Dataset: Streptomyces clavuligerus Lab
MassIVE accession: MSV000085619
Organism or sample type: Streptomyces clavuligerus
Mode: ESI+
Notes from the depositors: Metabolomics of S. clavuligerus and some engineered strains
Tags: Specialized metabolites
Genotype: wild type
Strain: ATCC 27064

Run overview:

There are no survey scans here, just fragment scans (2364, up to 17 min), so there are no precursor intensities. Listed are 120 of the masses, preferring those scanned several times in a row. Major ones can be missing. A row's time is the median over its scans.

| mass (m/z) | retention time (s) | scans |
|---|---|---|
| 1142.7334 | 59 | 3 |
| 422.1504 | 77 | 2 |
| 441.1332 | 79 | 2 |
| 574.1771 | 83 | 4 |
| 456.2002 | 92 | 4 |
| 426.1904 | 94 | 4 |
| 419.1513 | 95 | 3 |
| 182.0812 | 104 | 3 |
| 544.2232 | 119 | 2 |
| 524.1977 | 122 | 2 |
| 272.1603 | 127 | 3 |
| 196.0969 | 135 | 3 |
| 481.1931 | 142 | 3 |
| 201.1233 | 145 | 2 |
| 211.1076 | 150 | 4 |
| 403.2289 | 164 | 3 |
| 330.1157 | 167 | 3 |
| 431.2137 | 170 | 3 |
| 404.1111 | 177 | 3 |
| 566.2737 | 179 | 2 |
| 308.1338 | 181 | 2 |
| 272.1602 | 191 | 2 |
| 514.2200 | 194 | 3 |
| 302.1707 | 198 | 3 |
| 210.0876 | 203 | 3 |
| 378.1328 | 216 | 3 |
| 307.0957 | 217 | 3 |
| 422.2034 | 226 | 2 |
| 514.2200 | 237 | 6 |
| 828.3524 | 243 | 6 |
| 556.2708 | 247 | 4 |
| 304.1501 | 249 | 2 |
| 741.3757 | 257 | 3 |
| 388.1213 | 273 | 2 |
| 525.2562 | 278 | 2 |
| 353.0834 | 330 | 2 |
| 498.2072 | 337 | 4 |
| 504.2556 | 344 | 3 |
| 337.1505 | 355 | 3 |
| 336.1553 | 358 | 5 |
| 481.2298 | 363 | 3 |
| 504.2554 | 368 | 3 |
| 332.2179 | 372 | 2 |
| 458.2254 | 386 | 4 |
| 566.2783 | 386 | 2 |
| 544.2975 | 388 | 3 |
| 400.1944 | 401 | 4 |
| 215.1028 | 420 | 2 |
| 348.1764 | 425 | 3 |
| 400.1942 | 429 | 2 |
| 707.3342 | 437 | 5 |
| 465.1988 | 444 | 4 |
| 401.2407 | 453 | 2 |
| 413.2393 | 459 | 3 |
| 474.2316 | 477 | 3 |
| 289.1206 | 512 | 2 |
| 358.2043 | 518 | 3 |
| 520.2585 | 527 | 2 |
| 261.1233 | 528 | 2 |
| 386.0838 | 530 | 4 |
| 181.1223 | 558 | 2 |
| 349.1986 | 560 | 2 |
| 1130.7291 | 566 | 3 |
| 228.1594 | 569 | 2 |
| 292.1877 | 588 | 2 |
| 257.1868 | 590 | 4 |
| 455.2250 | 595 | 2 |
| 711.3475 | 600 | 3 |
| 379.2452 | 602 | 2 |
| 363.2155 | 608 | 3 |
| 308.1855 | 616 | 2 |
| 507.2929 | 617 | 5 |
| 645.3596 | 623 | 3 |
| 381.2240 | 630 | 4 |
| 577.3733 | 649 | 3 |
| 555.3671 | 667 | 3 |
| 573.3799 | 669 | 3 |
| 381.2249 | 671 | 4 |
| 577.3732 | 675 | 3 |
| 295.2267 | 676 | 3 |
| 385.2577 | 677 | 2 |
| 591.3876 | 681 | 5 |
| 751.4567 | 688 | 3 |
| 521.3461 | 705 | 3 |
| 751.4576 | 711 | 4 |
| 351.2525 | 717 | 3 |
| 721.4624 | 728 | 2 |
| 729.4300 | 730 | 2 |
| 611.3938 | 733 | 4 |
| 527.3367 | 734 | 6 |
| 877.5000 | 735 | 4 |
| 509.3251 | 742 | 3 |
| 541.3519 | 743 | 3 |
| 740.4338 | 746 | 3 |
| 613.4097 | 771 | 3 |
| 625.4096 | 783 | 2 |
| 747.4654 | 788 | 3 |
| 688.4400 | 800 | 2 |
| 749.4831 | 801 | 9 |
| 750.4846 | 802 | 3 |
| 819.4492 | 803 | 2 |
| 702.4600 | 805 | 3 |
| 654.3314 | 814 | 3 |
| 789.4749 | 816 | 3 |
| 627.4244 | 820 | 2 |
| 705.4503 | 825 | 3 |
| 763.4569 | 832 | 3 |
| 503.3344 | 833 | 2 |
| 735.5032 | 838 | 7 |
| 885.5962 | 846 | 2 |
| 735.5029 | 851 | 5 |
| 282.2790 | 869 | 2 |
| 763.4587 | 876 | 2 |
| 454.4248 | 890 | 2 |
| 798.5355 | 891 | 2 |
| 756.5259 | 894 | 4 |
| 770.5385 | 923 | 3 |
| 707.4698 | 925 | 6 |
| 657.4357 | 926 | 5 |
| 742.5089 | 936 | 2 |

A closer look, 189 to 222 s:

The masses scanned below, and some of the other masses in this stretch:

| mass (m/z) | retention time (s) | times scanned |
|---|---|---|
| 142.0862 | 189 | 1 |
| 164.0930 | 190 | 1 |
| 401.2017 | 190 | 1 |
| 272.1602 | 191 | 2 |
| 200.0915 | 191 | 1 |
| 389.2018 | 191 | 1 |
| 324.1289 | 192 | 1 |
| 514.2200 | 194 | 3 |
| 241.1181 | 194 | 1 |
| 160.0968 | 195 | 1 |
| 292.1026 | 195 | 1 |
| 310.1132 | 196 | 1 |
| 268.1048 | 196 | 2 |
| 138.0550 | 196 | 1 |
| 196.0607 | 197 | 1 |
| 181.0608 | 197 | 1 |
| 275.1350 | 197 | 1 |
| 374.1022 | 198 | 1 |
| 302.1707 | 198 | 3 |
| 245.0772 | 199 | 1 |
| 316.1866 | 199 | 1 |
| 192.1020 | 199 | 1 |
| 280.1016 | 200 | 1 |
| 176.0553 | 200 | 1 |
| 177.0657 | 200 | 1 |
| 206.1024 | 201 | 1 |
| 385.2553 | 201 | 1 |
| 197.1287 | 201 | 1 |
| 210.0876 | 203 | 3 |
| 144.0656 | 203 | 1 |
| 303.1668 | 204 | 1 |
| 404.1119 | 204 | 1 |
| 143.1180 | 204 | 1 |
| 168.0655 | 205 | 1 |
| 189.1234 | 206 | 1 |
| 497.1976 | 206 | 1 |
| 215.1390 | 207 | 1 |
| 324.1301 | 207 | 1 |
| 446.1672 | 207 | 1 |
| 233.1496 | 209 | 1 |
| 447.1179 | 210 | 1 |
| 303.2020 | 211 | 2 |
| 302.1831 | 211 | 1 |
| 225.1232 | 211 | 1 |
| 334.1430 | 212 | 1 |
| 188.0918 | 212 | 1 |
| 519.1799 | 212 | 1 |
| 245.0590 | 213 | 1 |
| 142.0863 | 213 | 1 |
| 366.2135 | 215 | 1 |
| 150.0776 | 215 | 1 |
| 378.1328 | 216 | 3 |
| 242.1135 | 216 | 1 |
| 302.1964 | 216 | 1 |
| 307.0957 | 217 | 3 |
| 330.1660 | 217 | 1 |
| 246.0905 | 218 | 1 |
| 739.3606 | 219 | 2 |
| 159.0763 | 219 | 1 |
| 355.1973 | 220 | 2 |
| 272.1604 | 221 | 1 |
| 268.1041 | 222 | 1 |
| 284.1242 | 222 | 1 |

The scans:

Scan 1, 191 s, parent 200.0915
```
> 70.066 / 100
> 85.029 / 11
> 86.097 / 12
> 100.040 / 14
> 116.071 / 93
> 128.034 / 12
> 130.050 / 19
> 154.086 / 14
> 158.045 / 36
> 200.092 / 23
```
C9H14NO4+; most likely C9H13NO4 as [M+H]+. No structure assigned. Class: Carboxylic acids and derivatives.
Peak formulas, by exact mass: 70.066: C4H8N+; 85.029: C4H5O2+; 86.097: C5H12N+; 100.040: C4H6NO2+; 116.071: C5H10NO2+ loss of C4H4O2; 128.034: C5H6NO3+ loss of C4H8O; 130.050: C5H8NO3+ loss of C4H6O; 154.086: C8H12NO2+ loss of CH2O2; 158.045: C6H8NO4+ loss of C3H6; 200.092: C9H14NO4+ (precursor)
Ranked candidates for C9H13NO4 [M+H]+: 1-(4-oxobutanoyl)pyrrolidine-2-carboxylic acid, O=CCCC(=O)N1CCCC1C(=O)O, p=8%; 1-(3-oxobutanoyl)pyrrolidine-2-carboxylic acid, CC(=O)CC(=O)N1CCCC1C(=O)O (in silico), p=4%; something else, p=88%

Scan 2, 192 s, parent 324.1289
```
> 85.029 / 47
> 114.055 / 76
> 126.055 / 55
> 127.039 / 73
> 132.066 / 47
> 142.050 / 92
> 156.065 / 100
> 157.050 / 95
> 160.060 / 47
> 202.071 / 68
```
Best ion formula, uncertain: C12H22NO9+.
Peak formulas, by exact mass: 85.029: C4H5O2+; 114.055: C5H8NO2+; 126.055: C6H8NO2+; 127.039: C6H7O3+; 132.066: C5H10NO3+; 142.050: C6H8NO3+; 156.065: C7H10NO3+; 157.050: C7H9O4+; 160.060: C6H10NO4+; 202.071: C8H12NO5+

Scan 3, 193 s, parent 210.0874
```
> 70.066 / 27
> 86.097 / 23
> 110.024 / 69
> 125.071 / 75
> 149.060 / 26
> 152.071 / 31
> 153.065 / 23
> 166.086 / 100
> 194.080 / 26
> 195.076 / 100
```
Best ion formula, uncertain: C9H12N3O3+. This spectrum alone may not be enough to confirm it.

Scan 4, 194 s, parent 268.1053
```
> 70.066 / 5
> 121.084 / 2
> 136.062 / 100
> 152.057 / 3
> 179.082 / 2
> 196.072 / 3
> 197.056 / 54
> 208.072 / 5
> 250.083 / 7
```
Likely Cn1ncc2c(-n3ncc4c(N)ncnc43)ncnc21 (C11H9N9, [M+H]+). Class: Pyrazolopyrimidines.
Peak formulas, by exact mass: 136.062: C5H6N5+ from *n1ncc2c(N)ncnc21
Ranked candidates for C11H9N9 [M+H]+: Cn1ncc2c(-n3ncc4c(N)ncnc43)ncnc21, p=70%; something else, p=30%

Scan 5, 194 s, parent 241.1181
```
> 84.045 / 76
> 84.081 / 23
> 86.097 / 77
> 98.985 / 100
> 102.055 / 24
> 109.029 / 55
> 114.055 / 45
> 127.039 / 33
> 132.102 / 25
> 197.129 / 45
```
Ion formula C11H17N2O4+; adduct and structure open.
Peak formulas, by exact mass: 84.045: C4H6NO+; 84.081: C5H10N+; 86.097: C5H12N+; 102.055: C4H8NO2+; 109.029: C6H5O2+; 114.055: C5H8NO2+; 127.039: C6H7O3+; 132.102: C6H14NO2+; 197.129: C10H17N2O2+ loss of CO2

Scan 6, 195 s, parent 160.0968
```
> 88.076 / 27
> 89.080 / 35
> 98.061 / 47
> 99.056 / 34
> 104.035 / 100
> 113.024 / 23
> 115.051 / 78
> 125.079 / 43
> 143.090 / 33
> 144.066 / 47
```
C7H14NO3+; most likely C7H13NO3 as [M+H]+. No structure assigned. Much of the strong signal is not assigned to this ion.

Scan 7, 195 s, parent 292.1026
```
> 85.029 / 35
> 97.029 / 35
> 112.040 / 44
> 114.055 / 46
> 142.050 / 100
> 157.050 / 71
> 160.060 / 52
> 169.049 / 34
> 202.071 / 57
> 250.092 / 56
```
Ion formula C11H18NO8+; adduct and structure open.
Peak formulas, by exact mass: 85.029: C4H5O2+; 97.029: C5H5O2+; 112.040: C5H6NO2+; 114.055: C5H8NO2+; 142.050: C6H8NO3+; 157.050: C7H9O4+; 160.060: C6H10NO4+; 169.049: C8H9O4+; 202.071: C8H12NO5+ loss of C3H6O3; 250.092: C9H16NO7+ loss of C2H2O

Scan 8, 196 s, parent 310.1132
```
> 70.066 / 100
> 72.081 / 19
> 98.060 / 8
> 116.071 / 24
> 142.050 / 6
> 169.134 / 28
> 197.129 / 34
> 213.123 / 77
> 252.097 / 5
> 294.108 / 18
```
Best ion formula, uncertain: C11H20NO9+. A better scan would help confirm this. Much of the strong signal is not assigned to this ion.

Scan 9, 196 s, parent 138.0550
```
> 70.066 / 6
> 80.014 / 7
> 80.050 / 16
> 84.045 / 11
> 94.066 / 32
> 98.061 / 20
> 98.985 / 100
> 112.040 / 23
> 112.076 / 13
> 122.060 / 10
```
Ion formula C7H8NO2+; adduct and structure open. May be an in-source fragment. Much of the strong signal is not assigned to this ion.

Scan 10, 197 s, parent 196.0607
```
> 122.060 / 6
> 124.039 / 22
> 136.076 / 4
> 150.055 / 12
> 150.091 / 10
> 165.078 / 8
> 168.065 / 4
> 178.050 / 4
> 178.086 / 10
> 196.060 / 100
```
Ion formula C9H10NO4+; adduct and structure open.
Peak formulas, by exact mass: 122.060: C7H8NO+ loss of C2H2O3; 124.039: C6H6NO2+ loss of C3H4O2; 150.055: C8H8NO2+ loss of CH2O2; 168.065: C8H10NO3+ loss of CO; 178.050: C9H8NO3+ loss of H2O; 196.060: C9H10NO4+ (precursor)

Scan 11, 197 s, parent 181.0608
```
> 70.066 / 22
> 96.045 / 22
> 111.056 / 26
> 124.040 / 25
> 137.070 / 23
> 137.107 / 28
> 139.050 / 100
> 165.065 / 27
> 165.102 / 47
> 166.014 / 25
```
Ion formula C8H9N2O3+; adduct and structure open.
Peak formulas, by exact mass: 96.045: C5H6NO+ loss of C3H3NO2; 111.056: C5H7N2O+ loss of C3H2O2; 124.040: C6H6NO2+ loss of C2H3NO; 137.070: C7H9N2O+ loss of CO2; 139.050: C6H7N2O2+ loss of C2H2O

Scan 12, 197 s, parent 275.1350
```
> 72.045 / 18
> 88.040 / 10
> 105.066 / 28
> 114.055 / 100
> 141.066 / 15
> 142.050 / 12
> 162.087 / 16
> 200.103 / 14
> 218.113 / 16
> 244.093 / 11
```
C10H19N4O5+; most likely C10H18N4O5 as [M+H]+. No structure assigned.
Peak formulas, by exact mass: 72.045: C3H6NO+; 88.040: C3H6NO2+; 105.066: C3H9N2O2+; 114.055: C5H8NO2+; 141.066: C6H9N2O2+; 142.050: C6H8NO3+; 162.087: C5H12N3O3+; 200.103: C8H14N3O3+ loss of C2H5NO2; 218.113: C8H16N3O4+ loss of C2H3NO; 244.093: C9H14N3O5+ loss of CH5N

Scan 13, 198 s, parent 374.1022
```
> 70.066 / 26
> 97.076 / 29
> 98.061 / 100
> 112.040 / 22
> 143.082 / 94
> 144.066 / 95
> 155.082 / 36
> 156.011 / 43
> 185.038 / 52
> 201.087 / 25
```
[M+H]+ of C14H19N3O7S; a weak lead is Deacetylcephalosporin C, NC(CCCC(=O)NC1C(=O)N2C(C(=O)O)=C(CO)CSC12)C(=O)O or something close to it.
Peak formulas, by exact mass: 70.066: C4H8N+; 97.076: C5H9N2+; 98.061: C5H8NO+; 112.040: C5H6NO2+; 143.082: C6H11N2O2+; 144.066: C6H10NO3+; 155.082: C7H11N2O2+; 156.011: C6H6NO2S+; 185.038: C7H9N2O2S+; 201.087: C8H13N2O4+
Ranked candidates for C14H19N3O7S [M+H]+: Deacetylcephalosporin C, NC(CCCC(=O)NC1C(=O)N2C(C(=O)O)=C(CO)CSC12)C(=O)O, p=23%; C=C1CSC(C(NC(=O)CCCC(N)C(=O)O)C(=O)O)N=C1C(=O)O, p=4%; something else, p=73%

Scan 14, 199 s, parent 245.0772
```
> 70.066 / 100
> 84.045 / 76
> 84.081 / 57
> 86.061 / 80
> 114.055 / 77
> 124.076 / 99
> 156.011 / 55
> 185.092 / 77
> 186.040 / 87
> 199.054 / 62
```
Low-mass fragments fit 114.055 C5H8NO2+, 86.061 C4H8NO+, 84.081 C5H10N+, 84.045 C4H6NO+.

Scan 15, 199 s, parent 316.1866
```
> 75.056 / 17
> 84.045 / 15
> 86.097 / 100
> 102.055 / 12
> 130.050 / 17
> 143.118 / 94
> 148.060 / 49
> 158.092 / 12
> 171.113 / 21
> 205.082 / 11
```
C14H26N3O5+; most likely C14H25N3O5 as [M+H]+. No structure assigned.
Peak formulas, by exact mass: 75.056: C2H7N2O+; 84.045: C4H6NO+; 86.097: C5H12N+; 102.055: C4H8NO2+; 130.050: C5H8NO3+; 143.118: C7H15N2O+; 148.060: C5H10NO4+; 158.092: C6H12N3O2+; 171.113: C8H15N2O2+; 205.082: C7H13N2O5+

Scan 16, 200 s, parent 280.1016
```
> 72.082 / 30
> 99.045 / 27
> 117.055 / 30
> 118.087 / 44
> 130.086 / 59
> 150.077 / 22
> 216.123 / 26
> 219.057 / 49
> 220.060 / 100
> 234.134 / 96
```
Low-mass fragments fit 150.077 C6H8N5+, 130.086 C6H12NO2+, 118.087 C5H12NO2+, 117.055 C5H9O3+, 99.045 C5H7O2+.

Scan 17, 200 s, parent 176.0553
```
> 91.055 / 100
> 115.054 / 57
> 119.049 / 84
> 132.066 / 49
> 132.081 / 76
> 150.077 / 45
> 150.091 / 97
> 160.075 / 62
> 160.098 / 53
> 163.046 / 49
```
C6H10NO5+; most likely C6H9NO5 as [M+H]+. No structure assigned. Much of the strong signal is not assigned to this ion.

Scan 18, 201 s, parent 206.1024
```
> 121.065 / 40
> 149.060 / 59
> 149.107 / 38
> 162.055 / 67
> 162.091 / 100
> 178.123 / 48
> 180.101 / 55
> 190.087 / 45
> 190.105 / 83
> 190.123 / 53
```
Best ion formula, uncertain: C8H16NO5+. Another ion of the same compound would help confirm this. Much of the strong signal is not assigned to this ion.

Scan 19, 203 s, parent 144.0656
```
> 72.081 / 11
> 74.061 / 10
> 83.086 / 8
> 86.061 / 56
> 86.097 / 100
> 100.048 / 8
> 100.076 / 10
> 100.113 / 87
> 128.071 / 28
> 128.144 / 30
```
Ion formula C6H10NO3+; adduct and structure open. Much of the strong signal is not assigned to this ion.

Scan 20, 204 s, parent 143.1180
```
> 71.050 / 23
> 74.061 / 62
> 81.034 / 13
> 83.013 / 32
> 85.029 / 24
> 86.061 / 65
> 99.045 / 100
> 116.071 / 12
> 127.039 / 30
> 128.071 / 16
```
Best ion formula, uncertain: C7H15N2O+. May be an in-source fragment. Much of the strong signal is not assigned to this ion.

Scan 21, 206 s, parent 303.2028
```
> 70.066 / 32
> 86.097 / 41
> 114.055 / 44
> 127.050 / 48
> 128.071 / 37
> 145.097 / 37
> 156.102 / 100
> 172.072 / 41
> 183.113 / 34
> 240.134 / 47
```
Low-mass fragments fit 172.072 C6H10N3O3+, 156.102 C8H14NO2+, 145.097 C6H13N2O2+, 128.071 C6H10NO2+, 127.050 C5H7N2O2+, 114.055 C5H8NO2+.

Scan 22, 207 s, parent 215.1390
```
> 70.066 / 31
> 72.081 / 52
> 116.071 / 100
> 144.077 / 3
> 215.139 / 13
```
Likely Valylproline, CC(C)C(N)C(=O)N1CCCC1C(=O)O or a close isomer (C10H18N2O3, [M+H]+). Class: Carboxylic acids and derivatives.
Peak formulas, by exact mass: 70.066: C4H8N+; 72.081: C4H10N+; 116.071: C5H10NO2+ loss of C5H9NO; 215.139: C10H19N2O3+ (precursor)

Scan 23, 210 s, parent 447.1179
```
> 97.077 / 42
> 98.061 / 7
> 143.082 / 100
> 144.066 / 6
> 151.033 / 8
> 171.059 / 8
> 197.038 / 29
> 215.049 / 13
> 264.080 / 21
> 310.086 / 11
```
[M+H]+ of C16H22N4O9S; best candidate, uncertain: Cephamycin C, COC1(NC(=O)CCCC(N)C(=O)O)C(=O)N2C(C(=O)O)=C(COC(N)=O)CSC21.
Peak formulas, by exact mass: 97.077: C5H9N2+; 98.061: C5H8NO+; 143.082: C6H11N2O2+; 144.066: C6H10NO3+; 151.033: C7H7N2S+; 171.059: C7H11N2OS+; 264.080: C12H14N3O2S+; 310.086: C13H16N3O4S+
Ranked candidates for C16H22N4O9S [M+H]+: Cephamycin C, COC1(NC(=O)CCCC(N)C(=O)O)C(=O)N2C(C(=O)O)=C(COC(N)=O)CSC21, p=69%; something else, p=31%

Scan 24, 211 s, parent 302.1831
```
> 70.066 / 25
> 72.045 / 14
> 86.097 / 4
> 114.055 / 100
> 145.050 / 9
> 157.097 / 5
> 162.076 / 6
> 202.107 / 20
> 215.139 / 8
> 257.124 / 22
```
Losses from the precursor: C2H7N to 257.124. Low-mass fragments fit 157.097 C7H13N2O2+, 114.055 C5H8NO2+.

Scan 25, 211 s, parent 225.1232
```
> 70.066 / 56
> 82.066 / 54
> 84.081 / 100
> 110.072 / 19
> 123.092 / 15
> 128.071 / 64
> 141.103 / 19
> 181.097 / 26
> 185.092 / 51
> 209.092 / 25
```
C11H17N2O3+; most likely C11H16N2O3 as [M+H]+. No structure assigned.
Peak formulas, by exact mass: 70.066: C4H8N+; 82.066: C5H8N+; 84.081: C5H10N+; 123.092: C7H11N2+; 128.071: C6H10NO2+ loss of C5H7NO; 141.103: C7H13N2O+ loss of C4H4O2; 181.097: C9H13N2O2+ loss of C2H4O; 185.092: C8H13N2O3+ loss of C3H4; 209.092: C10H13N2O3+ loss of CH4

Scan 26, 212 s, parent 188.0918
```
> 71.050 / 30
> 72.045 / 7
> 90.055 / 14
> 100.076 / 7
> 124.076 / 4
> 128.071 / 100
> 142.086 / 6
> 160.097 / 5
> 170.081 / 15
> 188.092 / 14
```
C8H14NO4+; most likely C8H13NO4 as [M+H]+. No structure assigned.
Peak formulas, by exact mass: 71.050: C4H7O+; 72.045: C3H6NO+; 90.055: C3H8NO2+ loss of C5H6O2; 100.076: C5H10NO+ loss of C3H4O3; 124.076: C7H10NO+ loss of CH2O2 + H2O; 128.071: C6H10NO2+ loss of C2H4O2; 142.086: C7H12NO2+ loss of CH2O2; 160.097: C7H14NO3+ loss of CO; 170.081: C8H12NO3+ loss of H2O; 188.092: C8H14NO4+ (precursor)

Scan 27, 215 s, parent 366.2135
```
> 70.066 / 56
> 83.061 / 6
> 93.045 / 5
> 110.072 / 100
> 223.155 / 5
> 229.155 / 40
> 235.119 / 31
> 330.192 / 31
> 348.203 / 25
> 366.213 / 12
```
C17H28N5O4+; most likely C17H27N5O4 as [M+H]+. No structure assigned.
Peak formulas, by exact mass: 70.066: C4H8N+; 83.061: C4H7N2+; 93.045: C5H5N2+; 110.072: C5H8N3+; 223.155: C11H19N4O+; 229.155: C11H21N2O3+; 235.119: C11H15N4O2+; 330.192: C17H24N5O2+ loss of 2 H2O; 348.203: C17H26N5O3+ loss of H2O; 366.213: C17H28N5O4+ (precursor)
Ranked candidates for C17H27N5O4 [M+H]+: CC(C)CC(NC(=O)C1CCCN1C(=O)C(N)Cc1cnc[nH]1)C(=O)O, p=28%; CCC(C)C(NC(=O)C1CCCN1C(=O)C(N)Cc1cnc[nH]1)C(=O)O, p=17%; something else, p=55%

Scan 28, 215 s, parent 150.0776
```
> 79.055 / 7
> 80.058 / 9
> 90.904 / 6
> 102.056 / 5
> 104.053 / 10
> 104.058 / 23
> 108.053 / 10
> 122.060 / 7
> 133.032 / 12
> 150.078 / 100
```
C6H8N5+; most likely C6H7N5 as [M+H]+. No structure assigned.

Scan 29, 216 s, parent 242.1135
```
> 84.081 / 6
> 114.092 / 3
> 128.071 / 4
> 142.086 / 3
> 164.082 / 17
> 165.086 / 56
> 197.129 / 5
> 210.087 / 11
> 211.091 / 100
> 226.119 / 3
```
Ion formula C10H16N3O4+; adduct and structure open. A better scan would help confirm this. Much of the strong signal is not assigned to this ion.

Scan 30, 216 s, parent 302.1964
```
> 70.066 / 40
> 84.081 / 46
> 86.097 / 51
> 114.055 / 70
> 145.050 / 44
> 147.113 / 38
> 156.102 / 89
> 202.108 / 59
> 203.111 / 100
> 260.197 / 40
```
Low-mass fragments fit 156.102 C8H14NO2+, 145.050 C6H9O4+, 114.055 C5H8NO2+, 86.097 C5H12N+, 84.081 C5H10N+.

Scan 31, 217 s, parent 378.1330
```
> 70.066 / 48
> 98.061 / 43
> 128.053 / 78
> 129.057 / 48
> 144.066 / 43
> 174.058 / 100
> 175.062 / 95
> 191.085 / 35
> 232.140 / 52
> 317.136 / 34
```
Best ion formula, uncertain: C14H24N3O7S+.
Peak formulas, by exact mass: 70.066: C4H8N+; 98.061: C5H8NO+; 128.053: C6H10NS+; 129.057: C9H7N+•; 144.066: C6H10NO3+; 174.058: C7H12NO2S+; 191.085: C7H15N2O2S+; 317.136: C13H21N2O7+ loss of CH3NS

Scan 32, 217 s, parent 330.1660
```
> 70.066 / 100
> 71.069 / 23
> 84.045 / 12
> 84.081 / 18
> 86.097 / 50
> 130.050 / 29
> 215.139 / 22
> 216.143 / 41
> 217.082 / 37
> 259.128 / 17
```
Best ion formula, uncertain: C14H24N3O6+. Another ion of the same compound would help confirm this.
Peak formulas, by exact mass: 70.066: C4H8N+; 84.045: C4H6NO+; 84.081: C5H10N+; 86.097: C5H12N+; 130.050: C5H8NO3+; 215.139: C10H19N2O3+; 217.082: C8H13N2O5+

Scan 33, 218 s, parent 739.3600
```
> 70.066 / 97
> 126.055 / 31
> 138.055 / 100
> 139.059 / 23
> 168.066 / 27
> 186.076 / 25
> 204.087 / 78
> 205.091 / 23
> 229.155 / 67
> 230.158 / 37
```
Low-mass fragments fit 168.066 C8H10NO3+, 138.055 C7H8NO2+, 126.055 C6H8NO2+.

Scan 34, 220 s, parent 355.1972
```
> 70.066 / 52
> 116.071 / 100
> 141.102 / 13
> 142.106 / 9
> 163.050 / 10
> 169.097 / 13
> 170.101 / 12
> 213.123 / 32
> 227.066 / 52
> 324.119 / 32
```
[M+H]+ of C16H26N4O5; a weak lead is Ala-Ala-Pro-Pro, CC(N)C(=O)NC(C)C(=O)N1CCCC1C(=O)N1CCCC1C(=O)O or something close to it. Class: Polypeptides.
Peak formulas, by exact mass: 70.066: C4H8N+; 116.071: C5H10NO2+; 141.102: C7H13N2O+; 163.050: C8H7N2O2+; 169.097: C8H13N2O2+; 213.123: C10H17N2O3+; 227.066: C9H11N2O5+
Ranked candidates for C16H26N4O5 [M+H]+: Ala-Ala-Pro-Pro, CC(N)C(=O)NC(C)C(=O)N1CCCC1C(=O)N1CCCC1C(=O)O, p=20%; CC(N)C(=O)N1CCCC1C(=O)NC(C)C(=O)N1CCCC1C(=O)O, p=9%; something else, p=71%

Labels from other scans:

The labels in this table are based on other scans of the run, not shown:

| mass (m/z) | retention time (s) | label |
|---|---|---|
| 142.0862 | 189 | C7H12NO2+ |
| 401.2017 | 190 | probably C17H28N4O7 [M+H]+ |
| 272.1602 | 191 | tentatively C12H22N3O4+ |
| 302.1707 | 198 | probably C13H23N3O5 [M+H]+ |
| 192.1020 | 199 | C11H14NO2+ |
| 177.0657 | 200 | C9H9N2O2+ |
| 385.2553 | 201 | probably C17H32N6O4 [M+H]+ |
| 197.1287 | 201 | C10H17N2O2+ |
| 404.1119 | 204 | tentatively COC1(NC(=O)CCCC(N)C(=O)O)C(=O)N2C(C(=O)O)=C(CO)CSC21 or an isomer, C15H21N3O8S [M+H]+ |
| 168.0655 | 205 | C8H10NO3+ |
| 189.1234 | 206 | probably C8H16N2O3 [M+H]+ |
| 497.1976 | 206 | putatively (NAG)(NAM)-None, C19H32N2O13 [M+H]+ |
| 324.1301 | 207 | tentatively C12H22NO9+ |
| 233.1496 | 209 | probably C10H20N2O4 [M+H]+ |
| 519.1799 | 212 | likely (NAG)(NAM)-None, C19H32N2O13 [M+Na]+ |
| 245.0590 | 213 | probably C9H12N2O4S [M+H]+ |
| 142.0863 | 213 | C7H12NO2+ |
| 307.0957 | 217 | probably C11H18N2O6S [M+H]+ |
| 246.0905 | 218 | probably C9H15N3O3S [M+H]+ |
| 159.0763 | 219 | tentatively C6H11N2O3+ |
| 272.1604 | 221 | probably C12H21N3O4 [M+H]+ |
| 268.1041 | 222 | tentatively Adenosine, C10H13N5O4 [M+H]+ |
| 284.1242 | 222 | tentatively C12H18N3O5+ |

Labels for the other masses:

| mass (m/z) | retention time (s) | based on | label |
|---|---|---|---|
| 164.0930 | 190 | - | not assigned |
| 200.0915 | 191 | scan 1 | probably C9H13NO4 [M+H]+ |
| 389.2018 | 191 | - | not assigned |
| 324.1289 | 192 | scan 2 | tentatively C12H22NO9+ |
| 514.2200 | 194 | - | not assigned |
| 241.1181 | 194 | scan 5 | C11H17N2O4+ |
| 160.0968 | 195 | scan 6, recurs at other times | probably C7H13NO3 [M+H]+ (the spectrum may be mixed) (perhaps background, or a peak's tail) |
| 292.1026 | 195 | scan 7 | C11H18NO8+ |
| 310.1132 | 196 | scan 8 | tentatively C11H20NO9+ (the spectrum may be mixed) |
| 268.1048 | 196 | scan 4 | likely Cn1ncc2c(-n3ncc4c(N)ncnc43)ncnc21, C11H9N9 [M+H]+ |
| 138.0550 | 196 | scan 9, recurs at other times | probably C7H8NO2+ (the spectrum may be mixed) (perhaps background, or a peak's tail) |
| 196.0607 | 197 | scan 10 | C9H10NO4+ |
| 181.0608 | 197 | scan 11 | C8H9N2O3+ |
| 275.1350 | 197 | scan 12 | probably C10H18N4O5 [M+H]+ |
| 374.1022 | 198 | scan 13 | tentatively Deacetylcephalosporin C or an isomer, C14H19N3O7S [M+H]+ |
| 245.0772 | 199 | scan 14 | not assigned |
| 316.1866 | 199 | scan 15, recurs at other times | probably C14H25N3O5 [M+H]+ (perhaps background, or a peak's tail) |
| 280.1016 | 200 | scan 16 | not assigned |
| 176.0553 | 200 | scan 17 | probably C6H9NO5 [M+H]+ (the spectrum may be mixed) |
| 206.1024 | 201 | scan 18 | tentatively C8H16NO5+ (the spectrum may be mixed) |
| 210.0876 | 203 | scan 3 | tentatively C9H12N3O3+ |
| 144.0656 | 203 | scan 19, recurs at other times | probably C6H10NO3+ (the spectrum may be mixed) (perhaps background, or a peak's tail) |
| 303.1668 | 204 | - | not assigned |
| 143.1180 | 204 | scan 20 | tentatively C7H15N2O+ (the spectrum may be mixed) |
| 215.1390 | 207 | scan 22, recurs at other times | likely Valylproline or an isomer, C10H18N2O3 [M+H]+ (perhaps background, or a peak's tail) |
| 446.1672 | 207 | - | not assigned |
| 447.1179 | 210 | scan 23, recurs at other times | tentatively Cephamycin C, C16H22N4O9S [M+H]+ (perhaps background, or a peak's tail) |
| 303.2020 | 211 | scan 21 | not assigned |
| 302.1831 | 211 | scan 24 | not assigned |
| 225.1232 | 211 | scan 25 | probably C11H16N2O3 [M+H]+ |
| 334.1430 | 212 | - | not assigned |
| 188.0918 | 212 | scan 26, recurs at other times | probably C8H13NO4 [M+H]+ (perhaps background, or a peak's tail) |
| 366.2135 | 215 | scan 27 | probably C17H27N5O4 [M+H]+ |
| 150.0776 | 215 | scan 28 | probably C6H7N5 [M+H]+ |
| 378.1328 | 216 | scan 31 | tentatively C14H24N3O7S+ |
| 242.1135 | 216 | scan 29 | probably C10H16N3O4+ (the spectrum may be mixed) |
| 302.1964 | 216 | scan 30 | not assigned |
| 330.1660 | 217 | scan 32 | tentatively C14H24N3O6+ |
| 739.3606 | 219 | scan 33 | not assigned |
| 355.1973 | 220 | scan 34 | tentatively Ala-Ala-Pro-Pro or an isomer, C16H26N4O5 [M+H]+ |